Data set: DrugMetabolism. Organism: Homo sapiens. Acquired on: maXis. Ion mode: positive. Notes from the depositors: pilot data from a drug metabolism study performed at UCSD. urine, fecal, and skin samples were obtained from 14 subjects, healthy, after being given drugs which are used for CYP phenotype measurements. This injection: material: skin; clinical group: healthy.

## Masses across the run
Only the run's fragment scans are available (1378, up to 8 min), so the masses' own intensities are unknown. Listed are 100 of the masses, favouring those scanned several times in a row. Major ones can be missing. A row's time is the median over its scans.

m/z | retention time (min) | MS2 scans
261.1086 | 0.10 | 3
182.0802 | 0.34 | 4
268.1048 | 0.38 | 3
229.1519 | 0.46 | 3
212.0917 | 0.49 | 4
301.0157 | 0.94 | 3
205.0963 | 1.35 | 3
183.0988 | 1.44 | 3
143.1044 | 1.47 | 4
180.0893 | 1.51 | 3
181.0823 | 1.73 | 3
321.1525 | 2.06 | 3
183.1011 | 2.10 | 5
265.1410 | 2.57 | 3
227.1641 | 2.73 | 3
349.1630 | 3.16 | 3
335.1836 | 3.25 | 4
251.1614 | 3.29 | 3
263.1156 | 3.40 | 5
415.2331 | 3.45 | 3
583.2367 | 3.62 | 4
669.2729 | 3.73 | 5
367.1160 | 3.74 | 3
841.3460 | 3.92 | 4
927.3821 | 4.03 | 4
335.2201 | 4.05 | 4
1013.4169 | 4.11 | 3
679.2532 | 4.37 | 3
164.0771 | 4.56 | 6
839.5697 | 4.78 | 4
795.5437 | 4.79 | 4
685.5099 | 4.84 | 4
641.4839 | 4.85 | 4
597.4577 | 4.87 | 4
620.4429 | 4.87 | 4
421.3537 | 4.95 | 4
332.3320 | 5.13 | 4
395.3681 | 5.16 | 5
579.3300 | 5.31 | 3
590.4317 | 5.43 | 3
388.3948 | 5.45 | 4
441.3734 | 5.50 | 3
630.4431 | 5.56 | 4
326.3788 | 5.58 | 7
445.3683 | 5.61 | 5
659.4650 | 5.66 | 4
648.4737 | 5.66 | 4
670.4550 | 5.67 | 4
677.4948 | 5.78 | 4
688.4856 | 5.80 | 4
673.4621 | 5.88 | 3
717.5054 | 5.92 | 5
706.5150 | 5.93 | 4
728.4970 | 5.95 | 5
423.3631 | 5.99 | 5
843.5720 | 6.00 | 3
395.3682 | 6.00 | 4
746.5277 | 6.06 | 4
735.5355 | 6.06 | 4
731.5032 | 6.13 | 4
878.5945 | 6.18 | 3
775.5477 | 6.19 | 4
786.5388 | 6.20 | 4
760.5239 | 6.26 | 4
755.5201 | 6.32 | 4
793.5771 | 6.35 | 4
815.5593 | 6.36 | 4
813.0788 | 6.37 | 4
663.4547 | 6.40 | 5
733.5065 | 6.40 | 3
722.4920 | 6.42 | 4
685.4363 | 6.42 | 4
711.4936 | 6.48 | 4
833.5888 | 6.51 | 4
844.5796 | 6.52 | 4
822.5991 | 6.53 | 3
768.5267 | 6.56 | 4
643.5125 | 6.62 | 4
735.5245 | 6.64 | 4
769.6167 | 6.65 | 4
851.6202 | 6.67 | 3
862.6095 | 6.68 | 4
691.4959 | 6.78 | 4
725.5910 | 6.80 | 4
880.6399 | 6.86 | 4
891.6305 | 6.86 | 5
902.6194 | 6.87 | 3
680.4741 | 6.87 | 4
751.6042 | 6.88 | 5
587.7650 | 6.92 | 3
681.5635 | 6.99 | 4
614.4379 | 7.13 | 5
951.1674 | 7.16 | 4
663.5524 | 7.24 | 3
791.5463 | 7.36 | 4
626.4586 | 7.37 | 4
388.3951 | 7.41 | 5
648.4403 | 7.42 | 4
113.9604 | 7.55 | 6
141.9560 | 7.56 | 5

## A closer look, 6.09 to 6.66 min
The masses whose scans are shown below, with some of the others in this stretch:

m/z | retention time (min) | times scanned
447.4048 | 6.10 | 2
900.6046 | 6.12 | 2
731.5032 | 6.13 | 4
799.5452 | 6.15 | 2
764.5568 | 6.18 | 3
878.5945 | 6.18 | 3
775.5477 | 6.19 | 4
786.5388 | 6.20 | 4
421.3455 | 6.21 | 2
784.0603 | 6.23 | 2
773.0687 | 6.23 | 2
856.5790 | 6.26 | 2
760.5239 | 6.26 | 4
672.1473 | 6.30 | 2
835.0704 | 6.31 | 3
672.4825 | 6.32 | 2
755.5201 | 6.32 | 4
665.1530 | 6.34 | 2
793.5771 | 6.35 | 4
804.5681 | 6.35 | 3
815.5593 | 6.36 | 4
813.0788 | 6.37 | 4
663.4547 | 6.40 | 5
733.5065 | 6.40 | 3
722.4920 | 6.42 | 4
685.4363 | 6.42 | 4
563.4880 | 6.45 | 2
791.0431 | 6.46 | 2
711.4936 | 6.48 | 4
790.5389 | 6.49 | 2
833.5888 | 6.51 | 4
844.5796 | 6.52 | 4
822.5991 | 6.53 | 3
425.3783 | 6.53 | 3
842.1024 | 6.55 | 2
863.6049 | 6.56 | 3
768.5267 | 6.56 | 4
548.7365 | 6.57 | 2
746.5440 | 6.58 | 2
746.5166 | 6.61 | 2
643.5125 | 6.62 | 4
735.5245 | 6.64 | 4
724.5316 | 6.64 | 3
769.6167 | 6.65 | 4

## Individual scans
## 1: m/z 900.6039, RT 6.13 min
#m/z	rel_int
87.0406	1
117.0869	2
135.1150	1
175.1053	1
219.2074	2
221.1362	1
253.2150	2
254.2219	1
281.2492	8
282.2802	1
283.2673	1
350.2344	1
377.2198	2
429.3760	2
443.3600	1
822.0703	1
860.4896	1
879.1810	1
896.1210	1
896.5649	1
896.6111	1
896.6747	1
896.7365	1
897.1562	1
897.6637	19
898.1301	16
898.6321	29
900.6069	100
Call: Tentative composition C46H87NNaO14+. This ion alone may not settle the call.

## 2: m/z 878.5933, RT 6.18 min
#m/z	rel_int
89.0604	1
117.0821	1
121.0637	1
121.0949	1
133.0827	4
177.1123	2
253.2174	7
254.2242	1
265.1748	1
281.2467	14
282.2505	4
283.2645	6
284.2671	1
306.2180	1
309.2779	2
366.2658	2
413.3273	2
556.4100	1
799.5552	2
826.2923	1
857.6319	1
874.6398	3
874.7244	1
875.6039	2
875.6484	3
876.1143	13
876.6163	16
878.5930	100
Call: Tentative composition C47H86NNaO10P+. This ion alone may not settle the call.

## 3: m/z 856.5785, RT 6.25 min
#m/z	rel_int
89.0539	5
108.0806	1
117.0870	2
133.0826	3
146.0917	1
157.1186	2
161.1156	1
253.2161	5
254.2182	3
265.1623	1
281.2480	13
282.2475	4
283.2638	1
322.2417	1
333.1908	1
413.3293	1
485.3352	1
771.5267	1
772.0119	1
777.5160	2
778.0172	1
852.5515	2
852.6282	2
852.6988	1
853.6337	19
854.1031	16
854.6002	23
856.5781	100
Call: Tentative composition C48H84NNaO8P+. This ion alone may not settle the call.

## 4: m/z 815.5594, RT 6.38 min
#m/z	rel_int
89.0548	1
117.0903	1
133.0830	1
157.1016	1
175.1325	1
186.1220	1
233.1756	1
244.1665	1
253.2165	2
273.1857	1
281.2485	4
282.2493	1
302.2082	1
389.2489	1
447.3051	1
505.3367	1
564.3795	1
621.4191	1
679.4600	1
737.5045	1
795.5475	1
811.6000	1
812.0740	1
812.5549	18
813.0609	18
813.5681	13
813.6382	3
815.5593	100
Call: Tentative composition C46H81NaO8P+. This ion alone may not settle the call.

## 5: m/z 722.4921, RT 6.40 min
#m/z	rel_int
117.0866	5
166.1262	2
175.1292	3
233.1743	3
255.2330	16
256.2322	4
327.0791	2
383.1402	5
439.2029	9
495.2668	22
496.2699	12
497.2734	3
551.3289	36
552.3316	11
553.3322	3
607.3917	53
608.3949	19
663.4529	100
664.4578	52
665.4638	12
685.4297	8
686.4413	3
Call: Tentative formulas, best first: C37H73NO10P+, score 0.12.

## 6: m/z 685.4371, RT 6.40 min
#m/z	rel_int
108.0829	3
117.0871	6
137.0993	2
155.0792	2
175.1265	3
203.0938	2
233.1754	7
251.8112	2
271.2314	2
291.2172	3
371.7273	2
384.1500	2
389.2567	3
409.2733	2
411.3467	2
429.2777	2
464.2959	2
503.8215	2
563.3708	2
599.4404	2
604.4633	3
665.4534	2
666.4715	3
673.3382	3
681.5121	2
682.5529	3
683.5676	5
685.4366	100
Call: Composition C42H63NaO4P+; not identified further. This ion alone may not settle the call.

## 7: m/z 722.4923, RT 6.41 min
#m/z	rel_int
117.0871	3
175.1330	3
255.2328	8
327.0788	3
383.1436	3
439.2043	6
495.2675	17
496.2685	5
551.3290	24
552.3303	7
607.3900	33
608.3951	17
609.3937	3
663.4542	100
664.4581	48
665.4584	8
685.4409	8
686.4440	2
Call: Tentative formulas, best first: C37H73NO10P+, score 0.14.

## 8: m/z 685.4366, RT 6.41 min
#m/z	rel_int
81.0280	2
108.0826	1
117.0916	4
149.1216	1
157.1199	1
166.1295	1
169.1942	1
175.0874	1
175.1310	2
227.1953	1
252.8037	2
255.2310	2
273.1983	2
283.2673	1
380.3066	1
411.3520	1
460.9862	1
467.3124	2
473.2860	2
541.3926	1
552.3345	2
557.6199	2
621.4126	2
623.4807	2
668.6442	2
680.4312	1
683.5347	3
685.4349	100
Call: Composition C42H63NaO4P+; not identified further. This ion alone may not settle the call.

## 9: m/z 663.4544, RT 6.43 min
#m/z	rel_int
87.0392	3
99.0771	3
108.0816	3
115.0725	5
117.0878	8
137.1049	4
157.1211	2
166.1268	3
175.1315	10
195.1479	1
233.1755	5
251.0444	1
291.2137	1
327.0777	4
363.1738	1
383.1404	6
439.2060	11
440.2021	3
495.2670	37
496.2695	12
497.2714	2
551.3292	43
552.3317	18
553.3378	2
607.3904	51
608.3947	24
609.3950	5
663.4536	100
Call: Putatively Tris(2,4-di-tert-butylphenyl)phosphate (C42H63O4P, [M+H]+): CC(C)(C)c1ccc(OP(=O)(Oc2ccc(C(C)(C)C)cc2C(C)(C)C)Oc2ccc(C(C)(C)C)cc2C(C)(C)C)c(C(C)(C)C)c1.
Assigned peaks:
- 383.1404: C22H24O4P+
- 439.2060: C26H32O4P+
- 495.2670: C30H40O4P+
- 551.3292: C34H48O4P+
- 607.3904: C38H56O4P+
- 663.4536: C42H64O4P+ (precursor)

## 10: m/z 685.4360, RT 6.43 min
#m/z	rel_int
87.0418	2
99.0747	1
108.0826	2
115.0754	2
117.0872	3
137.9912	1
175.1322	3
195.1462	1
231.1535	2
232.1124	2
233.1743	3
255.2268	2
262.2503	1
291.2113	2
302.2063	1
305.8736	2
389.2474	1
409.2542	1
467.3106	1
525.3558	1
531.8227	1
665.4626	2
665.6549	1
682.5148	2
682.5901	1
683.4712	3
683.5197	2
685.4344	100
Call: Appears at about the same time as scan 9, and the two masses fit one molecule, C42H63O4P, as [M+H]+ there and [M+Na]+ here. The ion is then C42H63NaO4P+.

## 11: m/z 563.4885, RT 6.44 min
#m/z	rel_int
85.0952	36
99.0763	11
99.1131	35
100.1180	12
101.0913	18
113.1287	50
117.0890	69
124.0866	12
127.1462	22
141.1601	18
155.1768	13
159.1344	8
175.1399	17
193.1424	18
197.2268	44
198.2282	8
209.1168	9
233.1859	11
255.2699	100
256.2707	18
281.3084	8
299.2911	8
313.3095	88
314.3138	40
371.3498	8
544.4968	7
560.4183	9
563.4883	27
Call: Ion C32H67O7+, likely [M+H]+ of C32H66O7; structure open. Likely class: Organooxygen compounds.
Chance of each structure for C32H66O7 [M+H]+:
- 19% CCCCCCCCCCCCCCOCC(C)OCC(C)OCC(C)OCC(C)OCC(C)OCC(C)O (in silico)
- 81% something else
Assigned peaks:
- 117.0890: C6H13O2+
- 127.1462: C9H19+
- 193.1424: C9H21O4+
- 197.2268: C14H29+
- 209.1168: C12H17O3+
- 255.2699: C17H35O+
- 299.2911: C19H39O2+
- 313.3095: C20H41O2+
- 371.3498: C23H47O3+
- 563.4883: C32H67O7+ (precursor)

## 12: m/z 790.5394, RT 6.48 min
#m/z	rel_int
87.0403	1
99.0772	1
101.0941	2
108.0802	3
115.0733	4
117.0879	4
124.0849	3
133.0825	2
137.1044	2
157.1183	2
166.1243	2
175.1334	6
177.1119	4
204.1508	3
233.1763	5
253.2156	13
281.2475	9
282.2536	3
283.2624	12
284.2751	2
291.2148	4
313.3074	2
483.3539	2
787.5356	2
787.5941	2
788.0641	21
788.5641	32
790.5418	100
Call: Composition C45H77NO8P+; not identified further. A better scan would help confirm this.

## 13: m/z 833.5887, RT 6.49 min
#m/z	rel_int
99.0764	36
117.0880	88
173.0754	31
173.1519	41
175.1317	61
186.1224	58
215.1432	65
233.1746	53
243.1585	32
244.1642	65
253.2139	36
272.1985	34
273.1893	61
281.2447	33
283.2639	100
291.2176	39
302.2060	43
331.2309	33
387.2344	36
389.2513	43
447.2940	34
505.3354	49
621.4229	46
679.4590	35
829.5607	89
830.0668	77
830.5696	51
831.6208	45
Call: A weak lead: PC 40:7, C48H82NO8P, [M+H]+. What was isolated is the M+1 isotope of that ion.

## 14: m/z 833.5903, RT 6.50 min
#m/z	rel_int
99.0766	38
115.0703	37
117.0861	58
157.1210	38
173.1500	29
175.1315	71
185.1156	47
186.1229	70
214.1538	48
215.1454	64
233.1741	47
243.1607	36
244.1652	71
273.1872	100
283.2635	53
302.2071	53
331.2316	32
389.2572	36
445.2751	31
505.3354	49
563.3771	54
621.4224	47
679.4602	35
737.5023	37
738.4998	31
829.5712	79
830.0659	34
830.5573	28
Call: Tentative composition C48H83NO8P+. What was isolated is the M+1 isotope of that ion.

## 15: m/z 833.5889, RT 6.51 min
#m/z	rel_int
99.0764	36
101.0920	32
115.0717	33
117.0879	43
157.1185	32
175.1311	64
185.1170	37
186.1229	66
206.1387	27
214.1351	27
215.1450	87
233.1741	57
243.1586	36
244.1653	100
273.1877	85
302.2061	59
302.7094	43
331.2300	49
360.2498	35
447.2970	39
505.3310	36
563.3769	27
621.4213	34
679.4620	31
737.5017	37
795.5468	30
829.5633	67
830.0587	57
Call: A weak lead: PC 40:7, C48H82NO8P, [M+H]+. What was isolated is the M+1 isotope of that ion.

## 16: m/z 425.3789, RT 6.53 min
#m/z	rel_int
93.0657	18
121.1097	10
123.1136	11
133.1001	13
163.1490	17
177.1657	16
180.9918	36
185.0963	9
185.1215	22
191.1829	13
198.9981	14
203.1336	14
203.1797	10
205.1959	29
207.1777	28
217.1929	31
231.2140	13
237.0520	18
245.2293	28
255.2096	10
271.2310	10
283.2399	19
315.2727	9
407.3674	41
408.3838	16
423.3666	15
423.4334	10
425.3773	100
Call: Composition C30H49O+; not identified further. Much of the strong signal is not assigned to this ion.

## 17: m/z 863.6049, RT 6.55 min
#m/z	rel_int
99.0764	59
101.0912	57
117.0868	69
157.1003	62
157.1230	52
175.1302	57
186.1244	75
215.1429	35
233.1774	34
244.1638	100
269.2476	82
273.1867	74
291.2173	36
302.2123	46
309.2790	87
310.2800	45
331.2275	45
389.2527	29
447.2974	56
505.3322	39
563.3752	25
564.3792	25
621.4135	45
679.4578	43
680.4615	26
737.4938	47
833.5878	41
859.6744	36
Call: Losses from the precursor: CH2O to 833.5878. By mass alone: 157.1230 C9H17O2+.

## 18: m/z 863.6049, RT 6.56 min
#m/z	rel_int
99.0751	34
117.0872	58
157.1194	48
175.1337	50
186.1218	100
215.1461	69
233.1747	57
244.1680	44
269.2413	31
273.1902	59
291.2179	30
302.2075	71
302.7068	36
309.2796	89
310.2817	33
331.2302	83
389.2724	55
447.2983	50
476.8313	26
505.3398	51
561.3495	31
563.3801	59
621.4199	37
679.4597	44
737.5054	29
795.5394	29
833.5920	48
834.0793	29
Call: Losses from the precursor: CH2O to 833.5920, C5H8 to 795.5394.

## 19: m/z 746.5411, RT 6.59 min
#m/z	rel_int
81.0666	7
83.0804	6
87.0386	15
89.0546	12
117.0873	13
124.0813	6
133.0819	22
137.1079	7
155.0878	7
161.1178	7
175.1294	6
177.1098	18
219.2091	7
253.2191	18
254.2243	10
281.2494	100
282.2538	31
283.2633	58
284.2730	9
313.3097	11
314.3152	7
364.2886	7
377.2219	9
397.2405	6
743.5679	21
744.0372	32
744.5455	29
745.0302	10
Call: By mass alone: 137.1079 C8H13N2+.

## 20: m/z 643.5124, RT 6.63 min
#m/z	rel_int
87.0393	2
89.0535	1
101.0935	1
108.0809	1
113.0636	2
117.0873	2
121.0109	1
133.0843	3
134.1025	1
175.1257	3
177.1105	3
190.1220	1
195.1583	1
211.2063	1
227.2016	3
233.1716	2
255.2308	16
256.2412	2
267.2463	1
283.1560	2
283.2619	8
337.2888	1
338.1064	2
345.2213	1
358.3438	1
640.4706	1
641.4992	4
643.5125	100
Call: By mass alone: 108.0809 C7H10N+.

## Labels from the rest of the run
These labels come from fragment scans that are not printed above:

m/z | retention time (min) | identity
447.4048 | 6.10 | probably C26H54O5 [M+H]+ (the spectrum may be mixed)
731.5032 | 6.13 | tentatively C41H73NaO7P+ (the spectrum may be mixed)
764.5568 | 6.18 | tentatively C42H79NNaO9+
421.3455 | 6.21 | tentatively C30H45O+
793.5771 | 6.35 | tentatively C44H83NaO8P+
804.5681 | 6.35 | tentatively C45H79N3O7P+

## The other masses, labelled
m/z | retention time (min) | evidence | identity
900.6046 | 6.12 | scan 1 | tentatively C46H87NNaO14+
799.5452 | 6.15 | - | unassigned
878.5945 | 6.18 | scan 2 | tentatively C47H86NNaO10P+
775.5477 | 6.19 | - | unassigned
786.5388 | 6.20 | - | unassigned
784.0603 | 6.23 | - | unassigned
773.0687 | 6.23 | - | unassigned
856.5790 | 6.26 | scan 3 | tentatively C48H84NNaO8P+
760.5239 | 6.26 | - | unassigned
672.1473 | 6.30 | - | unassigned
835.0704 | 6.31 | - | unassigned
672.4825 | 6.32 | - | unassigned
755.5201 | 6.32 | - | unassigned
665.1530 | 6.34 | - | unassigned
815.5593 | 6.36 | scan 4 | tentatively C46H81NaO8P+
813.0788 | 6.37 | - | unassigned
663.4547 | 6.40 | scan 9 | putatively Tris(2,4-di-tert-butylphenyl)phosphate, C42H63O4P [M+H]+, usually a lab contaminant
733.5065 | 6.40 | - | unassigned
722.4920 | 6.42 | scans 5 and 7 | unassigned
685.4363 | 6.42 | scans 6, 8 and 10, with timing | probably [M+Na]+ of the molecule that gives 663.4547 (putatively Tris(2,4-di-tert-butylphenyl)phosphate), usually a lab contaminant
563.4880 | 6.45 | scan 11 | probably C32H66O7 [M+H]+
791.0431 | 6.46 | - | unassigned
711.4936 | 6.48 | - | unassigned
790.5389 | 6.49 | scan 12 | probably C45H77NO8P+
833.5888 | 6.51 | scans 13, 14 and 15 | perhaps an isotope peak of C48H83NO8P+
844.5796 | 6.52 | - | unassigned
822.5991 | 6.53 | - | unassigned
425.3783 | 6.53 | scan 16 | probably C30H49O+ (the spectrum may be mixed)
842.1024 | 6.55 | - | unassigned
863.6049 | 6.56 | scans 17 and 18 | unassigned
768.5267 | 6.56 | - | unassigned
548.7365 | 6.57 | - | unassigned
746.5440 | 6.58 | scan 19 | unassigned
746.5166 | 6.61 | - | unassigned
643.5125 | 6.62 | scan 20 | unassigned
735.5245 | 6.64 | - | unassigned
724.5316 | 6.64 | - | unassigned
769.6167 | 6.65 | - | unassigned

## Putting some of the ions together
- At 6.40 min, 2 masses probably come from one molecule, putatively Tris(2,4-di-tert-butylphenyl)phosphate (C42H63O4P), usually a lab contaminant: 663.4547 [M+H]+ and 685.4363 [M+Na]+.